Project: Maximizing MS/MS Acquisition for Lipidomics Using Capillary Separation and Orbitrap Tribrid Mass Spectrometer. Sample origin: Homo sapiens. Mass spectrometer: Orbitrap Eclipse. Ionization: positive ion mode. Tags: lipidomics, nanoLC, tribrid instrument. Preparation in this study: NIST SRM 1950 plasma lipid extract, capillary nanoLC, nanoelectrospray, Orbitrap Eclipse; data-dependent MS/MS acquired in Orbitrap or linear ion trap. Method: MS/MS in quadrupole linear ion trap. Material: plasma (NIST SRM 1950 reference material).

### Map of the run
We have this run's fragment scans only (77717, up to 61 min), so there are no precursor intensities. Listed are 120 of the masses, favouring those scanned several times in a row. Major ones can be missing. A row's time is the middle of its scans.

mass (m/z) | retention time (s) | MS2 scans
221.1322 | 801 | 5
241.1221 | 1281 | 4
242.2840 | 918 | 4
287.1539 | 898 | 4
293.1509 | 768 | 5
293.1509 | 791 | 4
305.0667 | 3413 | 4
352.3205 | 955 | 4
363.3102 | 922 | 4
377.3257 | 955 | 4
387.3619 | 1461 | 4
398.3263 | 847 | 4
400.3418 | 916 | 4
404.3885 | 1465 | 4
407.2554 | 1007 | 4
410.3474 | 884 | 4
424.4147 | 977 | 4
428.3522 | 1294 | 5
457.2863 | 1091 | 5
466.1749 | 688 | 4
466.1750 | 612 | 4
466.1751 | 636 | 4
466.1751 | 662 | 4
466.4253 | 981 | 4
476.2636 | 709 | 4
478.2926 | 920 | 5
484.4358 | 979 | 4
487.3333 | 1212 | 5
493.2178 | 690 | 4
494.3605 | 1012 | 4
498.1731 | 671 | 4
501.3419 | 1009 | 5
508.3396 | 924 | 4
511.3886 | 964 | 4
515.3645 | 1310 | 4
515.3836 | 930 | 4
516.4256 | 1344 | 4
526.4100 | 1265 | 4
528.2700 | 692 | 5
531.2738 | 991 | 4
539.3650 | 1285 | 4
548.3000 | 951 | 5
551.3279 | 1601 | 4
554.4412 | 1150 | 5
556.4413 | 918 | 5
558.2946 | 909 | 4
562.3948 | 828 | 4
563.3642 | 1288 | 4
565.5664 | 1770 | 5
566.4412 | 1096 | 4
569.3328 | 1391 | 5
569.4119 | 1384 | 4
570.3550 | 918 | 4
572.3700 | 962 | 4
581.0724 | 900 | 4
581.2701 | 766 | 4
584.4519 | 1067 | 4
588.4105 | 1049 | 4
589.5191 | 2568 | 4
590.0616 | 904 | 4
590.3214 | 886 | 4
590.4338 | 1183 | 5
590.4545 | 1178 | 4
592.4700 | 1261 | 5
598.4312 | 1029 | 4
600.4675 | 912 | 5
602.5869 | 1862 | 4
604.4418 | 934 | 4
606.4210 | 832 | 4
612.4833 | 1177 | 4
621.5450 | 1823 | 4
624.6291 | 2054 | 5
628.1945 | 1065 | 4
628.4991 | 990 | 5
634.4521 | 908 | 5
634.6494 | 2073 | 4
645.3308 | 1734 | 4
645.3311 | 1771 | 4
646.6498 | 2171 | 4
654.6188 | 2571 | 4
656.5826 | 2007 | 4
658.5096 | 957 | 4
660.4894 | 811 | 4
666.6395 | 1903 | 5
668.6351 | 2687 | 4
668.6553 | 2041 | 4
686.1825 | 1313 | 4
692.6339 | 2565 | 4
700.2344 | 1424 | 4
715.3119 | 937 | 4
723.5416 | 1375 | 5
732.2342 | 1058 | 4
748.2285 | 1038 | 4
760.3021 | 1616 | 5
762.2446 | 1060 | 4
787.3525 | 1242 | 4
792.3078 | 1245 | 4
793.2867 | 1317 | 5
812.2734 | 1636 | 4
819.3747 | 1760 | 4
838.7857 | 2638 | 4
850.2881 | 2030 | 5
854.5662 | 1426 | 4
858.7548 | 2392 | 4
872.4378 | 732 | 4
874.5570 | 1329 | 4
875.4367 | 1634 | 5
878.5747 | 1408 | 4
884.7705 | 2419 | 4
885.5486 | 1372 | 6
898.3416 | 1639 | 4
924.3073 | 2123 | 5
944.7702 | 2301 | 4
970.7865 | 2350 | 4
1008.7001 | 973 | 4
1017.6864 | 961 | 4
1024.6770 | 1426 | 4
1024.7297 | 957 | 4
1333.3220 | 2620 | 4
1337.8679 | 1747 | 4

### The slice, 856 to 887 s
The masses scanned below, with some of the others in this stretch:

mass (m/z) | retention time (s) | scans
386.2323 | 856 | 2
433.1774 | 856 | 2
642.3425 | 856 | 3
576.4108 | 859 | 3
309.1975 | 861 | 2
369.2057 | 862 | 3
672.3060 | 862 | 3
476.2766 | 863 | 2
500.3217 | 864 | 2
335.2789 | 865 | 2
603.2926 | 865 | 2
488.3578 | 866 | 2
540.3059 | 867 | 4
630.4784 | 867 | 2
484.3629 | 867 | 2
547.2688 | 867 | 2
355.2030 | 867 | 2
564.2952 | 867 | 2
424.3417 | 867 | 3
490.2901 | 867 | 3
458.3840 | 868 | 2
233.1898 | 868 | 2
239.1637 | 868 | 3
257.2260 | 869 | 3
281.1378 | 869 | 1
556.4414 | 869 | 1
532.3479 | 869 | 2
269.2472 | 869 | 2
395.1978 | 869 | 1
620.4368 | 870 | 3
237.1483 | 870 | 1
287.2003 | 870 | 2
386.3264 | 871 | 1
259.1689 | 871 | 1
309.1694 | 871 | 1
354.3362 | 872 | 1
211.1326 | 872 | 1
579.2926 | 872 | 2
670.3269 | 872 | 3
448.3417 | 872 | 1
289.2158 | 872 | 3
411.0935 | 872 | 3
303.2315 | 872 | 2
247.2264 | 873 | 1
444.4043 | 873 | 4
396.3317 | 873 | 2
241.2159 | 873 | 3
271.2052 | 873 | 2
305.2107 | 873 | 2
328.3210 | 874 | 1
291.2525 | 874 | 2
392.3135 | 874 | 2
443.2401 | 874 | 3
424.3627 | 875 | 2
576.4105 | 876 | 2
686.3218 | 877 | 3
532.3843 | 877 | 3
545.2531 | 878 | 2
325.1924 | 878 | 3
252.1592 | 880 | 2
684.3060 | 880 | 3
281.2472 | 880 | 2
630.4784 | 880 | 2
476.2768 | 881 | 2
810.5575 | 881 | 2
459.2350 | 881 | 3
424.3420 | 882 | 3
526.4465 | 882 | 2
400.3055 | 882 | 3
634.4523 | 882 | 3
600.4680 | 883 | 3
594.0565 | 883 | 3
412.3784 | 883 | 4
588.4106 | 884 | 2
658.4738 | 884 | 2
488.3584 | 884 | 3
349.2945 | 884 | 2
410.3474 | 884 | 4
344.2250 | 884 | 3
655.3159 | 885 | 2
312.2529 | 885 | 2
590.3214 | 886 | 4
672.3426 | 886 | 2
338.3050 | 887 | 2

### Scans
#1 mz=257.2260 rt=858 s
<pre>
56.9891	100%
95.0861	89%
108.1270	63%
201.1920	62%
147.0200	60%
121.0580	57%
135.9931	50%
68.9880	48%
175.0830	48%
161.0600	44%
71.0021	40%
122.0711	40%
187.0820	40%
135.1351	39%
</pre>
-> No confident formula. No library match.

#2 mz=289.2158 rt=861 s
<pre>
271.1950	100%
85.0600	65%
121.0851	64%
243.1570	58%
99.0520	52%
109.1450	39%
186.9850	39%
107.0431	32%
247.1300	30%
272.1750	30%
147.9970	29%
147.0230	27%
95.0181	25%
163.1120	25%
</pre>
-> Tentative composition C19H29O2+. Much of the strong signal is not assigned to this ion.

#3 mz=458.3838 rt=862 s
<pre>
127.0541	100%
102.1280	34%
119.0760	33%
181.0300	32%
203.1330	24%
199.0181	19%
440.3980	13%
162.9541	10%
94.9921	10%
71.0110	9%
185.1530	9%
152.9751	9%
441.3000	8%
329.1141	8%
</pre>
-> No confident formula. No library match.

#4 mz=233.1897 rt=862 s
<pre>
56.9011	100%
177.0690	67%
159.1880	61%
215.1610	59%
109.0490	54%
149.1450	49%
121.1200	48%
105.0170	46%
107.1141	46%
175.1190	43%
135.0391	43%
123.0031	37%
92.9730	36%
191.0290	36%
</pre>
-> Precursor loses C2H2O3 to 159.1880. No confident formula. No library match.

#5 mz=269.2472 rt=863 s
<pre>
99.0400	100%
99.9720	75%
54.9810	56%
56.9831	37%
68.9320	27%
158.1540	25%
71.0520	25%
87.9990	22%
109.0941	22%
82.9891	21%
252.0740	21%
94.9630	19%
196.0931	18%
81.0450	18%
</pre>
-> Tentative composition C17H33O2+. A better scan would help confirm this. Much of the strong signal is not assigned to this ion.

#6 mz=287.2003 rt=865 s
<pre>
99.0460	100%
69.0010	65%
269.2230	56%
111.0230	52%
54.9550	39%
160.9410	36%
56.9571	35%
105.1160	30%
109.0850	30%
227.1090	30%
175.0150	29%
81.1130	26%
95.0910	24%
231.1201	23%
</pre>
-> Tentative composition C19H27O2+. Much of the strong signal is not assigned to this ion.

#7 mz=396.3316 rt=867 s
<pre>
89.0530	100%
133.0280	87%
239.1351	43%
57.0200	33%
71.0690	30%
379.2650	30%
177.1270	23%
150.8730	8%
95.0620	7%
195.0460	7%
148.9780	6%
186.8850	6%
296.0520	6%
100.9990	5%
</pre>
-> Tentative composition C20H46NO6+. A better scan would help confirm this.

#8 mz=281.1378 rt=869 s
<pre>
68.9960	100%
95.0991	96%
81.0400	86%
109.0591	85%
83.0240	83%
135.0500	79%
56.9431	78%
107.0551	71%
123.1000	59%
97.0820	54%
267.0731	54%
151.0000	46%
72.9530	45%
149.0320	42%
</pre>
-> No confident formula. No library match.

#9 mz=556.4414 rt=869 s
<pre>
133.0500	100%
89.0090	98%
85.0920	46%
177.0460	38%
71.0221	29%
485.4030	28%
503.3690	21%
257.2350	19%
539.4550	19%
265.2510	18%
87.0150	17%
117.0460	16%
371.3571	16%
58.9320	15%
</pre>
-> Tentative composition C28H62NO9+. A better scan would help confirm this. Much of the strong signal is not assigned to this ion.

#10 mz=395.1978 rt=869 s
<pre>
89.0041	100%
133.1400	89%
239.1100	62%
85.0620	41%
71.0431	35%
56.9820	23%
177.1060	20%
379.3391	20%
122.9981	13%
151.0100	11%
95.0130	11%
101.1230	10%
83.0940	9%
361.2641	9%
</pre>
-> No confident formula. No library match.

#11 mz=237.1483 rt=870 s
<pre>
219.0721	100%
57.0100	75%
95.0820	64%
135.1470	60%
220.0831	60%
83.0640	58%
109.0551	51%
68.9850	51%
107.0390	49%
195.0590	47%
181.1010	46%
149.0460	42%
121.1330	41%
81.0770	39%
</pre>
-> Tentative composition C14H21O3+.

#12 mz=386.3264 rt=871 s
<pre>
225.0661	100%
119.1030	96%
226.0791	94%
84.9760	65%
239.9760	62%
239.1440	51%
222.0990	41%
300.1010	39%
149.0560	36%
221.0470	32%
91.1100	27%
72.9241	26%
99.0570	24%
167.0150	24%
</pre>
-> Tentative composition C22H44NO4+. Much of the strong signal is not assigned to this ion.

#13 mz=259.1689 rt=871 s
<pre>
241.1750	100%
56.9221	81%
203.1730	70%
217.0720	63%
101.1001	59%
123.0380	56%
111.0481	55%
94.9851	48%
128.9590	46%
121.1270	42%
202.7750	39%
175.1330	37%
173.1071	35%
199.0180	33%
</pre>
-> No confident formula. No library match.

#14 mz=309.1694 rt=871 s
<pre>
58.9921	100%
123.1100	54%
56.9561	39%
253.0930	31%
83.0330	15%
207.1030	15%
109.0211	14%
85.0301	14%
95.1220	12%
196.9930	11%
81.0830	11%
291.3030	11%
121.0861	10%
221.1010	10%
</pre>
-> No confident formula. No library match.

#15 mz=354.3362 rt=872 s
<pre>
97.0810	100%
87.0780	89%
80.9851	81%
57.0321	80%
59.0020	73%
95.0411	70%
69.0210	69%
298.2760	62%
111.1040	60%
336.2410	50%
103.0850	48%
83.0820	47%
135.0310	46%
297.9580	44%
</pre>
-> Tentative composition C22H44NO2+. A better scan would help confirm this.

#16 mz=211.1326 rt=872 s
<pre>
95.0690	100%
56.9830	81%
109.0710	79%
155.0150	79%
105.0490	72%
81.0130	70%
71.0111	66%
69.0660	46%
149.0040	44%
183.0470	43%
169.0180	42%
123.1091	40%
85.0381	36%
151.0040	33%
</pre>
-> No confident formula. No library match.

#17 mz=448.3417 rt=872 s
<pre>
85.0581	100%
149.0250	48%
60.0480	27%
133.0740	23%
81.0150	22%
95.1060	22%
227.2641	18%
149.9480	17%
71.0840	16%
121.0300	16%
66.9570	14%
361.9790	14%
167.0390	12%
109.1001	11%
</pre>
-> Tentative composition C27H46NO4+.

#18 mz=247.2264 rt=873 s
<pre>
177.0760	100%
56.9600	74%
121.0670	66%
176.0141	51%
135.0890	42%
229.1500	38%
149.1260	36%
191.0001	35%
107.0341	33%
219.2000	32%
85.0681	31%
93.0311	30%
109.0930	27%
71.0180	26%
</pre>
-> No confident formula. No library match.

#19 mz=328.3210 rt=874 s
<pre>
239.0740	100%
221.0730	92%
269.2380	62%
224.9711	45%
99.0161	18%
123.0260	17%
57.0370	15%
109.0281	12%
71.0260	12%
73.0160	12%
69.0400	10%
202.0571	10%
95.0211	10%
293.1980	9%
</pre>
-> Tentative composition C20H42NO2+. Much of the strong signal is not assigned to this ion.

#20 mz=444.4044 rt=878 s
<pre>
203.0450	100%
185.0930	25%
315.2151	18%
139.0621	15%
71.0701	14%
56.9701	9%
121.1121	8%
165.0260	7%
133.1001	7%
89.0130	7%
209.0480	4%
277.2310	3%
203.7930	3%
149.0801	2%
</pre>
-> Tentative composition C26H54NO4+. A better scan would help confirm this. Much of the strong signal is not assigned to this ion.

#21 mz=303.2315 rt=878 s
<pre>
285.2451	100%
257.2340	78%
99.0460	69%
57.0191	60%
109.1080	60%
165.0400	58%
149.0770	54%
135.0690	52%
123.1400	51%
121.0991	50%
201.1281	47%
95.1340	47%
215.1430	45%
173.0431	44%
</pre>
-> Tentative composition C20H31O2+. Much of the strong signal is not assigned to this ion.

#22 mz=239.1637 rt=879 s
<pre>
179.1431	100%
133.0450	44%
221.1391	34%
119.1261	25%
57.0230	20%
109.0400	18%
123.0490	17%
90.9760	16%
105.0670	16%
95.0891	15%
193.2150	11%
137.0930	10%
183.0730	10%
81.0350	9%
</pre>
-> Tentative composition C14H23O3+. Much of the strong signal is not assigned to this ion.

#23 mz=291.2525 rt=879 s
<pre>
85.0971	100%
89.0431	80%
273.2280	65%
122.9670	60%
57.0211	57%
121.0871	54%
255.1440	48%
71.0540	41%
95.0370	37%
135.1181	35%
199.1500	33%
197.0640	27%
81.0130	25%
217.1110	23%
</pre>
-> No confident formula. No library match.

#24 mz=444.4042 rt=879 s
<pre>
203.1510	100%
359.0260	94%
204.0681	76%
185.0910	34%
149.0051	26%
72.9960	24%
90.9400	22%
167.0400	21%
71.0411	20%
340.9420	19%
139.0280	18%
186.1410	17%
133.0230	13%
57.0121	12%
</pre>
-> Tentative composition C26H54NO4+. A better scan would help confirm this. Much of the strong signal is not assigned to this ion.

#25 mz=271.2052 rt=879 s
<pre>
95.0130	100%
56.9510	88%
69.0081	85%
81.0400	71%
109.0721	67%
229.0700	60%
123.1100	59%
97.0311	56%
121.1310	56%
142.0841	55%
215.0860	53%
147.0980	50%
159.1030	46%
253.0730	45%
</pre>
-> No confident formula. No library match.

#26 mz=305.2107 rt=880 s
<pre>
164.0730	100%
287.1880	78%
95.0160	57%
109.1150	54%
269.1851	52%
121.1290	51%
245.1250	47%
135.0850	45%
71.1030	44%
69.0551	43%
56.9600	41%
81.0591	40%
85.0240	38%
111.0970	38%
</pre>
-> Tentative composition C19H29O3+. A better scan would help confirm this. Much of the strong signal is not assigned to this ion.

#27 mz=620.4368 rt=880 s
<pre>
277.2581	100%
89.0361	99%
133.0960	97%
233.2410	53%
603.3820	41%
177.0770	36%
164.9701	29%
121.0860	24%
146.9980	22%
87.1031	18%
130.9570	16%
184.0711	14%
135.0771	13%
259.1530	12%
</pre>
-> Composition C32H62NO10+; not identified further. A better scan would help confirm this. Much of the strong signal is not assigned to this ion.

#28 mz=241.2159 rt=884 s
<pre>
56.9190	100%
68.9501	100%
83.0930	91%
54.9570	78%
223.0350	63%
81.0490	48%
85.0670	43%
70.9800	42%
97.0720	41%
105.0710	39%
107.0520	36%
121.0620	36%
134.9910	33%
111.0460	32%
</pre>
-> No confident formula. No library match.

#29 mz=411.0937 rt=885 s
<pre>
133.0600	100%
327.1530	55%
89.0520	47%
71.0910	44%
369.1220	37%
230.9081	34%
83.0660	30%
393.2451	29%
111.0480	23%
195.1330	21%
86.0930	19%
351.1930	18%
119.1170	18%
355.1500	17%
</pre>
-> No confident formula. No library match.

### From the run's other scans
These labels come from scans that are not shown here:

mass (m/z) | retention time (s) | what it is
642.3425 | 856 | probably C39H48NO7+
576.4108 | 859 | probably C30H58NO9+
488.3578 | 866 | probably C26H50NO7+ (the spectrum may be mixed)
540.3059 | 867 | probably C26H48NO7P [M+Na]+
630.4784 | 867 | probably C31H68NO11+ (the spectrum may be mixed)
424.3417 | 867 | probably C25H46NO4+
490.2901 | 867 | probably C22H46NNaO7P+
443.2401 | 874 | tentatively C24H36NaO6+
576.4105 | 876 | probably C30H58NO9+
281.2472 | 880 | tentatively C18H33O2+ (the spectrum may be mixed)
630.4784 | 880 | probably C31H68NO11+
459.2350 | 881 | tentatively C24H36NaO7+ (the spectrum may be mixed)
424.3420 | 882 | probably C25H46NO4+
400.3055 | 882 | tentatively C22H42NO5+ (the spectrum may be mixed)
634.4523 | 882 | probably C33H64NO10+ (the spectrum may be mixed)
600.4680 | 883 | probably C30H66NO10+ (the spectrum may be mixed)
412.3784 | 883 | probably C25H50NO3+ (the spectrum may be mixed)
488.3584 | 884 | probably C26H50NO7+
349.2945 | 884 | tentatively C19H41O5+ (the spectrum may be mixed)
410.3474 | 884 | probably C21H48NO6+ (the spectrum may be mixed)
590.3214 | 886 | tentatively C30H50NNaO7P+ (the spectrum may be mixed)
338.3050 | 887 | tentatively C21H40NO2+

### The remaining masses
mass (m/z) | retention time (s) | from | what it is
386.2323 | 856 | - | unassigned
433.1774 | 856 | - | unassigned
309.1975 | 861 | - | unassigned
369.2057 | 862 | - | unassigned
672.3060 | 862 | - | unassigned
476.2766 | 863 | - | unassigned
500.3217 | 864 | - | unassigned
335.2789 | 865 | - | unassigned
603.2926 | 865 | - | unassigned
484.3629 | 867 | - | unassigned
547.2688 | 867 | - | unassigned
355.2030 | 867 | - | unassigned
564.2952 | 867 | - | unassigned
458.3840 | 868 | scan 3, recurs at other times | unassigned (perhaps background, or a peak's tail)
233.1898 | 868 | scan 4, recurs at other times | unassigned (perhaps background, or a peak's tail)
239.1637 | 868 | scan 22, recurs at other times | tentatively C14H23O3+ (the spectrum may be mixed) (perhaps background, or a peak's tail)
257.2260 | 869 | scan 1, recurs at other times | unassigned (perhaps background, or a peak's tail)
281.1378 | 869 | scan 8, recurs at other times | unassigned (perhaps background, or a peak's tail)
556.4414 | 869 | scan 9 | tentatively C28H62NO9+ (the spectrum may be mixed)
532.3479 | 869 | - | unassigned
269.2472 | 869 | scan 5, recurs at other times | tentatively C17H33O2+ (the spectrum may be mixed) (perhaps background, or a peak's tail)
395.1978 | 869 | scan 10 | unassigned
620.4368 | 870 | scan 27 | probably C32H62NO10+ (the spectrum may be mixed)
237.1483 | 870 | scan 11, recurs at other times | tentatively C14H21O3+ (perhaps background, or a peak's tail)
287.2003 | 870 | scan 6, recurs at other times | tentatively C19H27O2+ (the spectrum may be mixed) (perhaps background, or a peak's tail)
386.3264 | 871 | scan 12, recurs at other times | tentatively C22H44NO4+ (the spectrum may be mixed) (perhaps background, or a peak's tail)
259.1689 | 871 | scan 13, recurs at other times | unassigned (perhaps background, or a peak's tail)
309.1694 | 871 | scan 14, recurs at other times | unassigned (perhaps background, or a peak's tail)
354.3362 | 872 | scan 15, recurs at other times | tentatively C22H44NO2+ (perhaps background, or a peak's tail)
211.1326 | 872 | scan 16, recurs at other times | unassigned (perhaps background, or a peak's tail)
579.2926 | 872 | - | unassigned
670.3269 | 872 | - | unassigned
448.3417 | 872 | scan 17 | tentatively C27H46NO4+
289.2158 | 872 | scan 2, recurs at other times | tentatively C19H29O2+ (the spectrum may be mixed) (perhaps background, or a peak's tail)
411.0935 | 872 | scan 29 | unassigned
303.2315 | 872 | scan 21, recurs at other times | tentatively C20H31O2+ (the spectrum may be mixed) (perhaps background, or a peak's tail)
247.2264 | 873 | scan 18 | unassigned
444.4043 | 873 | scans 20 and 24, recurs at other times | tentatively C26H54NO4+ (the spectrum may be mixed) (perhaps background, or a peak's tail)
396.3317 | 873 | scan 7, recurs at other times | tentatively C20H46NO6+ (perhaps background, or a peak's tail)
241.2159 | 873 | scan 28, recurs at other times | unassigned (perhaps background, or a peak's tail)
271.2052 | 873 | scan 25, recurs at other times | unassigned (perhaps background, or a peak's tail)
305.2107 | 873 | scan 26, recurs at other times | tentatively C19H29O3+ (the spectrum may be mixed) (perhaps background, or a peak's tail)
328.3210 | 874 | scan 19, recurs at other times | tentatively C20H42NO2+ (the spectrum may be mixed) (perhaps background, or a peak's tail)
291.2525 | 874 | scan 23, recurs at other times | unassigned (perhaps background, or a peak's tail)
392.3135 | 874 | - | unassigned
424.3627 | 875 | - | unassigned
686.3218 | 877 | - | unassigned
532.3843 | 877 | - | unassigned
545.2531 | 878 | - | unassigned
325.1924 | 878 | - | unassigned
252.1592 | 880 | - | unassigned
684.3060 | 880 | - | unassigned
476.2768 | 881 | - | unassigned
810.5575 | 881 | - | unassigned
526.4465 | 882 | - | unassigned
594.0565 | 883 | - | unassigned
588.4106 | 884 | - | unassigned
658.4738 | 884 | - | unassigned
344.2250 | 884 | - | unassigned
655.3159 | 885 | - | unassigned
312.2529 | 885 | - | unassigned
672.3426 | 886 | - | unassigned